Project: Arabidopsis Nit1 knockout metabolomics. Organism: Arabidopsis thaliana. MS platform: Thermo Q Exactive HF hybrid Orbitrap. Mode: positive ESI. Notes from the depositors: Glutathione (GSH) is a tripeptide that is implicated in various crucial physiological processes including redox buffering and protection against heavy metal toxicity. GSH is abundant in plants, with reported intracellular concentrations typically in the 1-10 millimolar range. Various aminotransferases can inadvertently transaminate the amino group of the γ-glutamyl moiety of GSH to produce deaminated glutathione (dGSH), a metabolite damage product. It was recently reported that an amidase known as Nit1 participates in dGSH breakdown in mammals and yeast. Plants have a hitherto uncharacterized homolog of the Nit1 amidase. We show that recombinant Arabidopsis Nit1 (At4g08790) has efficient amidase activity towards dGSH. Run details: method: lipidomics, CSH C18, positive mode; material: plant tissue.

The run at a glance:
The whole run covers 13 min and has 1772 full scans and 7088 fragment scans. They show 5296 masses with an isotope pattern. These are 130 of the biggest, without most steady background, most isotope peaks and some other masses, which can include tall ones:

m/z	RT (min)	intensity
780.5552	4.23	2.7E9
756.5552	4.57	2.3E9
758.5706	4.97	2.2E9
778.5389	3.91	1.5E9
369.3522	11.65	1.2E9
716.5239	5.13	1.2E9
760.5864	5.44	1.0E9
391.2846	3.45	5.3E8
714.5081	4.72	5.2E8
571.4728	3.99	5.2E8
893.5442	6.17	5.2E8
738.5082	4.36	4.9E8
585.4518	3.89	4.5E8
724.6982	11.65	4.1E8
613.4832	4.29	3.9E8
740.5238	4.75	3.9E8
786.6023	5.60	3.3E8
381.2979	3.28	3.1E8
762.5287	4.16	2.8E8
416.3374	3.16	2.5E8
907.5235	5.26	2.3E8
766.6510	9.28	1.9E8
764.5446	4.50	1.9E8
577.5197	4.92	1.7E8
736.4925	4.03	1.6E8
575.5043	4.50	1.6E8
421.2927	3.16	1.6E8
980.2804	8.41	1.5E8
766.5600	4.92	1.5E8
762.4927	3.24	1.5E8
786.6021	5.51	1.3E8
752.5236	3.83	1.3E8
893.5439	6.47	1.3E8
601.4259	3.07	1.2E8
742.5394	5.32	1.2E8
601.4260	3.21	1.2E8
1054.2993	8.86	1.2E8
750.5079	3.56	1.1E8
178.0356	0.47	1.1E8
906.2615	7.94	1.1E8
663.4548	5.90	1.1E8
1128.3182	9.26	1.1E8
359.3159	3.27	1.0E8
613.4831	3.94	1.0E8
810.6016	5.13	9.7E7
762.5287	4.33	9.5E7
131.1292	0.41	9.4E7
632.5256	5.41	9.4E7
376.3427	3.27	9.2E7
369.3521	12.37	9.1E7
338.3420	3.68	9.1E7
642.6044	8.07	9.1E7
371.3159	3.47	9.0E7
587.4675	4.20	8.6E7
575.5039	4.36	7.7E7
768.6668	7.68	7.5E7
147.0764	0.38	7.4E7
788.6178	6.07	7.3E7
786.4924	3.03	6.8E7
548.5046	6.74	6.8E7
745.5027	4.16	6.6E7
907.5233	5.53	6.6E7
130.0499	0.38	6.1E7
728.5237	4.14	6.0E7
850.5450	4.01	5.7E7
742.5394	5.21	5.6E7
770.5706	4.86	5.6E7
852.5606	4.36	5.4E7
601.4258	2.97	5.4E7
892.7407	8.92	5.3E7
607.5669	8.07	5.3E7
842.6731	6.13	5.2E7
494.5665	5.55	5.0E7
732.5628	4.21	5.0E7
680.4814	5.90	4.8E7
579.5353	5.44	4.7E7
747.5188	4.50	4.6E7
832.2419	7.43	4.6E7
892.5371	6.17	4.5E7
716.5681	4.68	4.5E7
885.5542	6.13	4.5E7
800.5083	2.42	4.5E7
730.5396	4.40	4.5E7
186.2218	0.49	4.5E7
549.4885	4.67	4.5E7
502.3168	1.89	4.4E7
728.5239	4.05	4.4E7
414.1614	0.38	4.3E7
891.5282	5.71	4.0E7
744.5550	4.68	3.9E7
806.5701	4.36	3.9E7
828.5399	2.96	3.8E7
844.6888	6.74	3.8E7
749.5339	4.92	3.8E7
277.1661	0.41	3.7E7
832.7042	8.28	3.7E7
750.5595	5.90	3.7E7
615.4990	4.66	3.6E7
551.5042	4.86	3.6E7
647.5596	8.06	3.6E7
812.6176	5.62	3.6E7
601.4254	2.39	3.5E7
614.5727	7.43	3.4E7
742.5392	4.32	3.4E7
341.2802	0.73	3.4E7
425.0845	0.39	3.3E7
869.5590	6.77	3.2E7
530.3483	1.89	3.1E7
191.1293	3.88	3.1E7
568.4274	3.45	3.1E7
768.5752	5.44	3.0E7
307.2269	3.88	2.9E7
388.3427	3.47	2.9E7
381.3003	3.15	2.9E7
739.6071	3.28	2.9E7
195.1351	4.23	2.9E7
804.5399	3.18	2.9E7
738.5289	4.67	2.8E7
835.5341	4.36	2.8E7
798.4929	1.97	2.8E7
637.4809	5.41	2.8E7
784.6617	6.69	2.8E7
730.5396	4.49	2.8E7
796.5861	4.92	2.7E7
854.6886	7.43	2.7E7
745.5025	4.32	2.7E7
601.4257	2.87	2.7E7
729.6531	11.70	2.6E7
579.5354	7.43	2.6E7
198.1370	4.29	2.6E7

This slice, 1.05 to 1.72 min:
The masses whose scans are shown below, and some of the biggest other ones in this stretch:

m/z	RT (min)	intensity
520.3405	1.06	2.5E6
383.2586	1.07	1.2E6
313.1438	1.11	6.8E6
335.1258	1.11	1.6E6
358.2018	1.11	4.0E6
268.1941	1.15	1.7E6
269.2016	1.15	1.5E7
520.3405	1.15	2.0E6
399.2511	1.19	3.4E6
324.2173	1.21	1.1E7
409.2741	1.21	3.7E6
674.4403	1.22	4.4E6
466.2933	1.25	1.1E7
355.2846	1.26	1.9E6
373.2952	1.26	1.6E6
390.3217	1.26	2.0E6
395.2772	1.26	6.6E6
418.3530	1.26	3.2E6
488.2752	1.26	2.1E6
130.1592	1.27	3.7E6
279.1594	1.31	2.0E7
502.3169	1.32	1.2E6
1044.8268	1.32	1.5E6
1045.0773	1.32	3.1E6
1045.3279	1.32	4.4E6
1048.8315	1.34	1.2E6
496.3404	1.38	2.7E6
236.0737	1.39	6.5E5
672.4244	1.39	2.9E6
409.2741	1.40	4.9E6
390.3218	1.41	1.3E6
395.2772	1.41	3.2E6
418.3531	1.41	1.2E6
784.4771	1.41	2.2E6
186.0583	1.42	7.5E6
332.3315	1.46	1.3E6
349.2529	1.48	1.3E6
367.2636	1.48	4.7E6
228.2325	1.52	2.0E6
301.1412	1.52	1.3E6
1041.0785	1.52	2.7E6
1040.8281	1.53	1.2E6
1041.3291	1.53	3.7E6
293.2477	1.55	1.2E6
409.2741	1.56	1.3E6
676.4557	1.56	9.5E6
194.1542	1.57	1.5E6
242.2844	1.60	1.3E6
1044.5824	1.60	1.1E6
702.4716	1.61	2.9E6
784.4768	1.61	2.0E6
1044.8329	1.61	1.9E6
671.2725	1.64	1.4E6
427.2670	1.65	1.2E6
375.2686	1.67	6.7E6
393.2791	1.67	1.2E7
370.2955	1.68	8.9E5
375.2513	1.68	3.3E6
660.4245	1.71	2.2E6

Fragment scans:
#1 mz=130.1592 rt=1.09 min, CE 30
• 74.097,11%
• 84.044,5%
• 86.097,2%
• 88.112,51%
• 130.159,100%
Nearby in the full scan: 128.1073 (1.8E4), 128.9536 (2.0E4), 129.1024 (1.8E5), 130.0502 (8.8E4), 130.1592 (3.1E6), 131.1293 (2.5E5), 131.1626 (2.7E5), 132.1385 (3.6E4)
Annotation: Composition C8H20N+; not identified further. Likely class: Organonitrogen compounds.
Assigned peaks: 74.097 C4H12N+ loss of C4H8 | 88.112 C5H14N+ loss of C3H6 | 130.159 C8H20N+ (precursor)

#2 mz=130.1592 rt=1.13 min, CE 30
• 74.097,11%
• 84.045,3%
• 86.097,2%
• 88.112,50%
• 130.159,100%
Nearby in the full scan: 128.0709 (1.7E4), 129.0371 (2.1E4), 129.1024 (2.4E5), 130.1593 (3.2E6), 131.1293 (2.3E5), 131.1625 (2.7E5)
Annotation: Composition C8H20N+; not identified further. Likely class: Organonitrogen compounds.
Assigned peaks: 74.097 C4H12N+ loss of C4H8 | 88.112 C5H14N+ loss of C3H6 | 130.159 C8H20N+ (precursor)

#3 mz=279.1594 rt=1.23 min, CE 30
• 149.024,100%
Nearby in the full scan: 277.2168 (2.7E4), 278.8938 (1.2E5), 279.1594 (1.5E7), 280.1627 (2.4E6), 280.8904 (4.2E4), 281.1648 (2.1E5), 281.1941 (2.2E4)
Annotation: Tentatively Dibutyl phthalate, CCCCOC(=O)c1ccccc1C(=O)OCCCC or a related isomer (C16H22O4, [M+H]+). Likely class: Benzene and substituted derivatives.
Assigned peaks: 149.024 C8H5O3+ loss of C8H18O
Structure candidates for C16H22O4 [M+H]+, most likely first: Dibutyl phthalate, CCCCOC(=O)c1ccccc1C(=O)OCCCC 0.48 | something else 0.52

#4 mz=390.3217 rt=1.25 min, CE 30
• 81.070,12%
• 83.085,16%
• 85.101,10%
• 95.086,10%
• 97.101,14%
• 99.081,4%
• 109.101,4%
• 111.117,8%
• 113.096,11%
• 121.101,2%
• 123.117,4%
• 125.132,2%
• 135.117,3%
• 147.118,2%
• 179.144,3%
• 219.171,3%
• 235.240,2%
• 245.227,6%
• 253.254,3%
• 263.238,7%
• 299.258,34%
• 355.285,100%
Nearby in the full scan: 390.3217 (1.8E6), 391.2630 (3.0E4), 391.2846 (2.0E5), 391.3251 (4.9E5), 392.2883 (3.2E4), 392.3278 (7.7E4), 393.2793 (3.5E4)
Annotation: Likely the lipid MG 18:1;O (C21H40O5, [M+NH4]+).
Assigned peaks: 81.070 C6H9+ | 83.085 C6H11+ | 85.101 C6H13+ | 95.086 C7H11+ | 97.101 C7H13+ | 111.117 C8H15+ | 113.096 C7H13O+ | 245.227 C18H29+ | 263.238 C18H31O+ | 299.258 C18H35O3+ loss of C3H9NO2 | 355.285 C21H39O4+ loss of H2O + NH3

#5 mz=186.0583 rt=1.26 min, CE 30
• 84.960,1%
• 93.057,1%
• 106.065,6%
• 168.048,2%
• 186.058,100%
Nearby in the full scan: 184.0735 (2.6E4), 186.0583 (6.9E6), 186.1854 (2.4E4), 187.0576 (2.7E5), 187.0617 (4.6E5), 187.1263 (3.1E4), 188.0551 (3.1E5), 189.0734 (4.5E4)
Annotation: Ion formula probably C8H12NO2S+. The call may need more than this one scan.
Assigned peaks: 93.057 C6H7N+• | 106.065 C7H8N+ loss of CH4O2S | 168.048 C8H10NOS+ loss of H2O | 186.058 C8H12NO2S+ (precursor)

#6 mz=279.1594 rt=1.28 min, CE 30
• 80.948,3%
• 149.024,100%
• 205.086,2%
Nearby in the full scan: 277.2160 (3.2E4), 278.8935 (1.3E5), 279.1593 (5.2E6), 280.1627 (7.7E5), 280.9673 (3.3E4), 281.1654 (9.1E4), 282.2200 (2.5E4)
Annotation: Tentatively Dibutyl phthalate, CCCCOC(=O)c1ccccc1C(=O)OCCCC or a related isomer (C16H22O4, [M+H]+). Likely class: Benzene and substituted derivatives.
Assigned peaks: 149.024 C8H5O3+ loss of C8H18O
Structure candidates for C16H22O4 [M+H]+, most likely first: Dibutyl phthalate, CCCCOC(=O)c1ccccc1C(=O)OCCCC 0.47 | Diisobutyl phthalate, CC(C)COC(=O)c1ccccc1C(=O)OCC(C)C 0.06 | Octyl hydrogen phthalate, CCCCCCCCOC(=O)c1ccccc1C(=O)O 0.05 | Butyl isobutyl phthalate, CCCCOC(=O)c1ccccc1C(=O)OCC(C)C 0.03 | something else 0.39

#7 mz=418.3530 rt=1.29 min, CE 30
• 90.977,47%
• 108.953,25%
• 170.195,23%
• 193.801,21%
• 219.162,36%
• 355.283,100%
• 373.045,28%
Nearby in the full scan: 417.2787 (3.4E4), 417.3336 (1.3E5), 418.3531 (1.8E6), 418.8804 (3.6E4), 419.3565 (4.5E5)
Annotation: Ion formula probably C23H48NO5+. This scan alone may not settle the call. Much of the strong signal is not assigned to this ion.

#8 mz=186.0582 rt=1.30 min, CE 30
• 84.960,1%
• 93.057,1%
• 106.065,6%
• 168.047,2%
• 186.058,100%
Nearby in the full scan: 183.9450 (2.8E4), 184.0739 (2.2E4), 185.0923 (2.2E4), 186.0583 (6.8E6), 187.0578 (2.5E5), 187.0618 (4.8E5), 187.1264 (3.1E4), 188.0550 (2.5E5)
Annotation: Ion formula probably C8H12NO2S+. The call may need more than this one scan.
Assigned peaks: 93.057 C6H7N+• | 106.065 C7H8N+ loss of CH4O2S | 168.047 C8H10NOS+ loss of H2O | 186.058 C8H12NO2S+ (precursor)

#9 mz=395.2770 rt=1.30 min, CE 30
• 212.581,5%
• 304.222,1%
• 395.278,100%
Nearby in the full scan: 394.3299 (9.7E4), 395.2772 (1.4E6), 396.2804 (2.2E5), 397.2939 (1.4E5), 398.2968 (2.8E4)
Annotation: Comes out with scan 4, and the two masses fit one molecule, C21H40O5, as [M+NH4]+ there and [M+Na]+ here. That would make the ion C21H40NaO5+.

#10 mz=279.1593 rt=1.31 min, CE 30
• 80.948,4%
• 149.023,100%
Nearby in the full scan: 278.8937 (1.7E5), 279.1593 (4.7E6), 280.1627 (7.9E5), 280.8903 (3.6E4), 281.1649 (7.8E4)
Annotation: Tentatively Dibutyl phthalate, CCCCOC(=O)c1ccccc1C(=O)OCCCC or a related isomer (C16H22O4, [M+H]+). Likely class: Benzene and substituted derivatives.
Assigned peaks: 149.023 C8H5O3+ loss of C8H18O
Structure candidates for C16H22O4 [M+H]+, most likely first: Dibutyl phthalate, CCCCOC(=O)c1ccccc1C(=O)OCCCC 0.41 | Diisobutyl phthalate, CC(C)COC(=O)c1ccccc1C(=O)OCC(C)C 0.05 | Octyl hydrogen phthalate, CCCCCCCCOC(=O)c1ccccc1C(=O)O 0.04 | something else 0.50

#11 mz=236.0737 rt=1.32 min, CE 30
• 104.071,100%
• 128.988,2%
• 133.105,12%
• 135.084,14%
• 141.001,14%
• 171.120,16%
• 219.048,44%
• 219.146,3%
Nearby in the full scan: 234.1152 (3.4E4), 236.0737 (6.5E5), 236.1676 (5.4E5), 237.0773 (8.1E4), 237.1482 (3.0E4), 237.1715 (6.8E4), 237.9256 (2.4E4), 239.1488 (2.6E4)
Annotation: Precursor loses NH3 to 219.048. By mass alone: 104.071 C4H10NO2+. Tentative formulas, best first: C6H15NNaO7+, score 0.18. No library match.

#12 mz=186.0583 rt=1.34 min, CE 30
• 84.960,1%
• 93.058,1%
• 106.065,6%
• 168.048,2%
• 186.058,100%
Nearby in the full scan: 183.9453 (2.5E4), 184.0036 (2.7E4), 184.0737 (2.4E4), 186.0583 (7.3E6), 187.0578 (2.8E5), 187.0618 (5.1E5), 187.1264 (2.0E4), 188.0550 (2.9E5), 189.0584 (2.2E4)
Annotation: Ion formula probably C8H12NO2S+. The call may need more than this one scan.
Assigned peaks: 93.058 C6H7N+• | 106.065 C7H8N+ loss of CH4O2S | 168.048 C8H10NOS+ loss of H2O | 186.058 C8H12NO2S+ (precursor)

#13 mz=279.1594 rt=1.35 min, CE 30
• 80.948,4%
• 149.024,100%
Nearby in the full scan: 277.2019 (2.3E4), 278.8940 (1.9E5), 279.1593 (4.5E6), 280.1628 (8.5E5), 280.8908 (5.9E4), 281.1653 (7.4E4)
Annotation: Tentatively Dibutyl phthalate, CCCCOC(=O)c1ccccc1C(=O)OCCCC or a related isomer (C16H22O4, [M+H]+). Likely class: Benzene and substituted derivatives.
Assigned peaks: 149.024 C8H5O3+ loss of C8H18O
Structure candidates for C16H22O4 [M+H]+, most likely first: Dibutyl phthalate, CCCCOC(=O)c1ccccc1C(=O)OCCCC 0.45 | Diisobutyl phthalate, CC(C)COC(=O)c1ccccc1C(=O)OCC(C)C 0.05 | Octyl hydrogen phthalate, CCCCCCCCOC(=O)c1ccccc1C(=O)O 0.05 | something else 0.45

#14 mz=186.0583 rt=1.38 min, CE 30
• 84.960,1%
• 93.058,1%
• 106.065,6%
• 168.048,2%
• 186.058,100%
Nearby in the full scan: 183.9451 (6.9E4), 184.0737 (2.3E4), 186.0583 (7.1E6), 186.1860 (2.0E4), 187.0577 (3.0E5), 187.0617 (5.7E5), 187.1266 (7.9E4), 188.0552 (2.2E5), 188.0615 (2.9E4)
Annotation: Ion formula probably C8H12NO2S+. The call may need more than this one scan.
Assigned peaks: 93.058 C6H7N+• | 106.065 C7H8N+ loss of CH4O2S | 168.048 C8H10NOS+ loss of H2O | 186.058 C8H12NO2S+ (precursor)

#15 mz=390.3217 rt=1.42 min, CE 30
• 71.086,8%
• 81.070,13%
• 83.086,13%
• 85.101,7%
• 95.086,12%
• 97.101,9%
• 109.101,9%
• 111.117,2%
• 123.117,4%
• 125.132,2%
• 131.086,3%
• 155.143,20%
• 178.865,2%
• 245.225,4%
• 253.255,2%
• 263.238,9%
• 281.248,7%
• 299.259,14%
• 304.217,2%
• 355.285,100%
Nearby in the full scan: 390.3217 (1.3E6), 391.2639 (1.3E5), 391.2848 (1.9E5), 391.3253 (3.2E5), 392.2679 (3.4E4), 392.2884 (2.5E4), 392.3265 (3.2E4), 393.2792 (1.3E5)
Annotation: Likely the lipid MG 18:1;O (C21H40O5, [M+NH4]+).
Assigned peaks: 71.086 C5H11+ | 81.070 C6H9+ | 83.086 C6H11+ | 85.101 C6H13+ | 95.086 C7H11+ | 97.101 C7H13+ | 109.101 C8H13+ | 155.143 C10H19O+ | 263.238 C18H31O+ | 281.248 C18H33O2+ | 299.259 C18H35O3+ loss of C3H9NO2 | 355.285 C21H39O4+ loss of H2O + NH3

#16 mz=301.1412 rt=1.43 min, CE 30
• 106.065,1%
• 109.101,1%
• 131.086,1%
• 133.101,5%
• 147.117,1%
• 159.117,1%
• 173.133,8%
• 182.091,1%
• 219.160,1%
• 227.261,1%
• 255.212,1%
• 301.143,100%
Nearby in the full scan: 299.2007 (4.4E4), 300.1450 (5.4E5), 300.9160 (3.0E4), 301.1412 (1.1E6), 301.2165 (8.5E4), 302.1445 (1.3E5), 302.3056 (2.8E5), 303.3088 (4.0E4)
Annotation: Tentatively Dibutyl phthalate, CCCCOC(=O)c1ccccc1C(=O)OCCCC or a related isomer (C16H22O4, [M+Na]+). Likely class: Benzene and substituted derivatives. This ion alone may not settle the call.
Assigned peaks: 109.101 C8H13+ loss of C8H9NaO4 | 131.086 C10H11+ loss of C6H11NaO4 | 133.101 C10H13+ loss of C6H9NaO4 | 147.117 C11H15+ loss of C5H7NaO4 | 159.117 C12H15+ loss of C4H7NaO4 | 173.133 C13H17+ loss of C3H5NaO4 | 301.143 C16H22NaO4+ (precursor)

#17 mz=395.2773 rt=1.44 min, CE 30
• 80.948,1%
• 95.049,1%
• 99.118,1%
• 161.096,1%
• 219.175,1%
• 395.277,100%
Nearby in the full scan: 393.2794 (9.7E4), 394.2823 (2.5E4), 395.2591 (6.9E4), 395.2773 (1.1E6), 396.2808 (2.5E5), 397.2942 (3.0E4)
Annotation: Elutes with scan 15, and together they fit one molecule, C21H40O5, as [M+NH4]+ there and [M+Na]+ here. Tentatively the lipid MG 18:1;O (C21H40O5, [M+Na]+). This ion alone may not settle the call.
Assigned peaks: 95.049 C6H7O+ | 99.118 C7H15+ | 161.096 C11H13O+ | 395.277 C21H40NaO5+ (precursor)

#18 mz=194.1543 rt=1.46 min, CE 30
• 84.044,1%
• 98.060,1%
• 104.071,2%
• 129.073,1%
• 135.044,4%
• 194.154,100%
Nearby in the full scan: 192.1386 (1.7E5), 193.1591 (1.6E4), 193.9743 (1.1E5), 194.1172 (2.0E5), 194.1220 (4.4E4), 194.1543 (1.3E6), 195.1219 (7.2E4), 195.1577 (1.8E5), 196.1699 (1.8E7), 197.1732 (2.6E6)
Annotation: Ion formula probably C12H20NO+. The call may need more than this one scan.

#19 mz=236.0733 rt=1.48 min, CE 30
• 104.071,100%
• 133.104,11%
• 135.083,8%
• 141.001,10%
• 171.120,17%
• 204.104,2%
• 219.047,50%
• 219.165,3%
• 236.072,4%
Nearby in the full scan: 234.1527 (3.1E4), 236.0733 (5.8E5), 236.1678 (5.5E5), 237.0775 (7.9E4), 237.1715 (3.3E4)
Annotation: Precursor loses NH3 to 219.047. By mass alone: 104.071 C4H10NO2+. No confident formula. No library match.

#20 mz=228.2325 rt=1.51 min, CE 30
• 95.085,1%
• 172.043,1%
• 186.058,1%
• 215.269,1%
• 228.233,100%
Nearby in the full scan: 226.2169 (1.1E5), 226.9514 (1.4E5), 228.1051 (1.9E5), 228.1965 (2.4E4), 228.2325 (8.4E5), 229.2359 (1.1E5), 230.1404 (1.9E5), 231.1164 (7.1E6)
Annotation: Ion formula probably C14H30NO+.

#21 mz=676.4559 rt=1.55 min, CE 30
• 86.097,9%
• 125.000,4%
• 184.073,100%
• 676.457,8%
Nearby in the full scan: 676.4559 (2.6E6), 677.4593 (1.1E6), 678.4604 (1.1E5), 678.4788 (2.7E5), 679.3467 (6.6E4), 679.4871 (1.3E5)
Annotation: Ion formula probably C35H67NO9P+.
Assigned peaks: 86.097 C5H12N+ | 125.000 C2H6O4P+ | 184.073 C5H15NO4P+ | 676.457 C35H67NO9P+ (precursor)

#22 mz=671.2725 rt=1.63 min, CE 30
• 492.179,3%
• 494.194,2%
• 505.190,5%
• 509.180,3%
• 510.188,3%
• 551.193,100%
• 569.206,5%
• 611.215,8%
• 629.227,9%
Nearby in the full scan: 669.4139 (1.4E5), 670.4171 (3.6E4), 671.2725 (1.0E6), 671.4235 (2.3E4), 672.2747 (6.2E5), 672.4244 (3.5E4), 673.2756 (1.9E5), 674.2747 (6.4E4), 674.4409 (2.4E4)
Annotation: Tentative formulas, best first: C36H39N4O9+, score 0.15. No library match.

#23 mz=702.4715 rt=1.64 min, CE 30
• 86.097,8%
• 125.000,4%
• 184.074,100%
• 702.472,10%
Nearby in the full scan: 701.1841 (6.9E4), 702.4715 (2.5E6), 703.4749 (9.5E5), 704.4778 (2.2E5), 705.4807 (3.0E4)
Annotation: Ion formula probably C37H69NO9P+.
Assigned peaks: 86.097 C5H12N+ | 184.074 C5H15NO4P+ | 702.472 C37H69NO9P+ (precursor)

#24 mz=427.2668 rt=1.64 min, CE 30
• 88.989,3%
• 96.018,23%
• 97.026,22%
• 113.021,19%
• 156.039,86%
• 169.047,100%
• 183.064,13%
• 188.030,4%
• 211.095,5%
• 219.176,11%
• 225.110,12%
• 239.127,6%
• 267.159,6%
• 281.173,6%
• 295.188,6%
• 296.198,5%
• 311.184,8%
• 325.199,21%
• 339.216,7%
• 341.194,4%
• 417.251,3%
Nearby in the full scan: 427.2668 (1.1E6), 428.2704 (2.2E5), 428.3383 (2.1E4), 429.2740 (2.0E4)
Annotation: Ion formula probably C21H40NaO7+. This scan alone may not settle the call.
Assigned peaks: 97.026 C3H6NaO2+ | 113.021 C3H6NaO3+ | 169.047 C6H10NaO4+ | 183.064 C7H12NaO4+ | 211.095 C9H16NaO4+ | 225.110 C10H18NaO4+ | 281.173 C14H26NaO4+ loss of C7H14O3 | 295.188 C15H28NaO4+ loss of C6H12O3 | 325.199 C16H30NaO5+ loss of C5H10O2

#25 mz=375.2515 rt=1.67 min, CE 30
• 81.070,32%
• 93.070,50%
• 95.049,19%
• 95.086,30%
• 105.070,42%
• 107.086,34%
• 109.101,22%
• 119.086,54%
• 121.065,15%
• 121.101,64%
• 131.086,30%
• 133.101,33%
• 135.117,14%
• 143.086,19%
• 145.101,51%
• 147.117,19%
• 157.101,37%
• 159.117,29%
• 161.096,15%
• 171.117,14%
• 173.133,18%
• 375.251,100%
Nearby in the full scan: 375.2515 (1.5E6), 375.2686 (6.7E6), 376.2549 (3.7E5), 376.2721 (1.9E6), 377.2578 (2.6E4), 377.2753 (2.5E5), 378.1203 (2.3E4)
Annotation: Likely formula C21H36O4 ([M+Na]+, ion C21H36NaO4+). The spectrum may be mixed.
Assigned peaks: 81.070 C6H9+ | 93.070 C7H9+ | 95.049 C6H7O+ | 95.086 C7H11+ | 105.070 C8H9+ | 107.086 C8H11+ | 109.101 C8H13+ | 119.086 C9H11+ | 121.065 C8H9O+ | 121.101 C9H13+ | 131.086 C10H11+ | 133.101 C10H13+ | 135.117 C10H15+ | 143.086 C11H11+ | 145.101 C11H13+ | 147.117 C11H15+ | 157.101 C12H13+ | 159.117 C12H15+ | 161.096 C11H13O+ | 171.117 C13H15+ | 173.133 C13H17+ | 375.251 C21H36NaO4+ (precursor)

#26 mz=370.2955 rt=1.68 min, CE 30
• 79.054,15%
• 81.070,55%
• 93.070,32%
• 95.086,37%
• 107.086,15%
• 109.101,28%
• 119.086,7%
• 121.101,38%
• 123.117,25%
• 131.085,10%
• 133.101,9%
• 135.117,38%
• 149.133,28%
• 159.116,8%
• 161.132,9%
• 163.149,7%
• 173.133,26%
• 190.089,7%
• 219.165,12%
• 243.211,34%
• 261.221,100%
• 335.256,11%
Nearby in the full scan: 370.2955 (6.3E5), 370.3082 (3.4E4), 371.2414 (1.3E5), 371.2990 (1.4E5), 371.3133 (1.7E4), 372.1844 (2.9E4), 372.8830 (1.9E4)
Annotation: Comes out with scan 25, and the two masses fit one molecule, C21H36O4, as [M+Na]+ there and [M+NH4]+ here. Tentative: MG 18:3 (C21H36O4, [M+NH4]+). The chain is known only by its carbons and double bonds. (monoacylglycerol).
Assigned peaks: 79.054 C6H7+ | 81.070 C6H9+ | 93.070 C7H9+ | 95.086 C7H11+ | 107.086 C8H11+ | 109.101 C8H13+ | 119.086 C9H11+ | 121.101 C9H13+ | 123.117 C9H15+ | 131.085 C10H11+ | 133.101 C10H13+ | 135.117 C10H15+ | 149.133 C11H17+ | 159.116 C12H15+ | 161.132 C12H17+ | 173.133 C13H17+ | 243.211 C18H27+ | 261.221 C18H29O+

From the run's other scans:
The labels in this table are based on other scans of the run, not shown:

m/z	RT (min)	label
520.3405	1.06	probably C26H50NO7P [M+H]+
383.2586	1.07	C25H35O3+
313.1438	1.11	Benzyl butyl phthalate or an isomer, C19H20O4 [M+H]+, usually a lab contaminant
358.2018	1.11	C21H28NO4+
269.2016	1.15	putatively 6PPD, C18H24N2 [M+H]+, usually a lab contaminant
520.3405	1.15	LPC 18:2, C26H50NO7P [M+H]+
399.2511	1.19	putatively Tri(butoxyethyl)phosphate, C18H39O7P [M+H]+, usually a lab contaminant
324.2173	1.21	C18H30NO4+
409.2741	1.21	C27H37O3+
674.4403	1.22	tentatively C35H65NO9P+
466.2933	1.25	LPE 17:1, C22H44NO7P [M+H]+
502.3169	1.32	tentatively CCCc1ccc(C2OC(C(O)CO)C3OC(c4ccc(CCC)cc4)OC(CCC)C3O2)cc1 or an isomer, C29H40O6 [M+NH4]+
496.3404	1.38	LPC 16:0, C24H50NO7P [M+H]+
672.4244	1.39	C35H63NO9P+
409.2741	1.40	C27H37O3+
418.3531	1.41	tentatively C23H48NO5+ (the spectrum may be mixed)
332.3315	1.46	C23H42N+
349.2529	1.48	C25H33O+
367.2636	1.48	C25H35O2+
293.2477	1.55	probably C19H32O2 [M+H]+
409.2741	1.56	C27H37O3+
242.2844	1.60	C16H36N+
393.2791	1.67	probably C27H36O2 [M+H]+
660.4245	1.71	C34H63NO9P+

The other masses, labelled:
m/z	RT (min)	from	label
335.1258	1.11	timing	probably [M+Na]+ of the molecule that gives 313.1438 (Benzyl butyl phthalate or an isomer), usually a lab contaminant
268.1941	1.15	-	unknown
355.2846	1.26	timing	probably [M+H-H2O]+ of the molecule that gives 390.3217 (likely MG 18:1;O)
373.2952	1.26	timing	probably [M+H]+ of the molecule that gives 390.3217 (likely MG 18:1;O)
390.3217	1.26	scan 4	likely MG 18:1;O, C21H40O5 [M+NH4]+
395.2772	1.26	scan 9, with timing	probably [M+Na]+ of the molecule that gives 390.3217 (likely MG 18:1;O)
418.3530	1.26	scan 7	tentatively C23H48NO5+ (the spectrum may be mixed)
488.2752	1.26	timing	probably [M+Na]+ of the molecule that gives 466.2933 (LPE 17:1)
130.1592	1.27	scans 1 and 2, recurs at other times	C8H20N+ (perhaps background, or a peak's tail)
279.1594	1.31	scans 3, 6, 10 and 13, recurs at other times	tentatively Dibutyl phthalate or an isomer, C16H22O4 [M+H]+, usually a lab contaminant (perhaps background, or a peak's tail)
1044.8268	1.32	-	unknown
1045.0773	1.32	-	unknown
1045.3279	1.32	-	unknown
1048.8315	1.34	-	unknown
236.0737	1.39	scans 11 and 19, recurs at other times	unknown (perhaps background, or a peak's tail)
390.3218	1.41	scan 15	likely MG 18:1;O, C21H40O5 [M+NH4]+
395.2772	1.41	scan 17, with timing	probably [M+Na]+ of the molecule that gives 390.3218 (likely MG 18:1;O)
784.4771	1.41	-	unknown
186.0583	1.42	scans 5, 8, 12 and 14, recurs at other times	tentatively C8H12NO2S+ (perhaps background, or a peak's tail)
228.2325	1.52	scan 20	tentatively C14H30NO+
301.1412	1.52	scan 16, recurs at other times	tentatively Dibutyl phthalate or an isomer, C16H22O4 [M+Na]+, usually a lab contaminant (perhaps background, or a peak's tail)
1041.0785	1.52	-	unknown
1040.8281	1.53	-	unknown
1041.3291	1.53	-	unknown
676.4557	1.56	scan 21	tentatively C35H67NO9P+
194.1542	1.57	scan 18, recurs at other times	tentatively C12H20NO+ (perhaps background, or a peak's tail)
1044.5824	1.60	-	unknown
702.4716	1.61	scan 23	tentatively C37H69NO9P+
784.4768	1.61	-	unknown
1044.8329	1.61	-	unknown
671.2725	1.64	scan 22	unknown
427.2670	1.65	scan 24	tentatively C21H40NaO7+
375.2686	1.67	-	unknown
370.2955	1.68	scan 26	tentatively MG 18:3 or an isomer, C21H36O4 [M+NH4]+
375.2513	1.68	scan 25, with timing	probably [M+Na]+ of the molecule that gives 370.2955 (tentatively MG 18:3 or an isomer)

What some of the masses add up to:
- At 1.11 min, 2 masses probably come from one molecule, Benzyl butyl phthalate or an isomer (C19H20O4), usually a lab contaminant: 313.1438 [M+H]+ and 335.1258 [M+Na]+.
- At 1.25 min, 2 masses probably come from one molecule, LPE 17:1 (C22H44NO7P): 466.2933 [M+H]+ and 488.2752 [M+Na]+.
- At 1.26 min, 4 masses probably come from one molecule, likely MG 18:1;O (C21H40O5): 390.3217 [M+NH4]+, 373.2952 [M+H]+, 395.2772 [M+Na]+ and 355.2846 [M+H-H2O]+.
- At 1.41 min, 2 masses probably come from one molecule, likely MG 18:1;O (C21H40O5): 390.3218 [M+NH4]+ and 395.2772 [M+Na]+.
- At 1.68 min, 2 masses probably come from one molecule, tentatively MG 18:3 or an isomer (C21H36O4): 370.2955 [M+NH4]+ and 375.2513 [M+Na]+.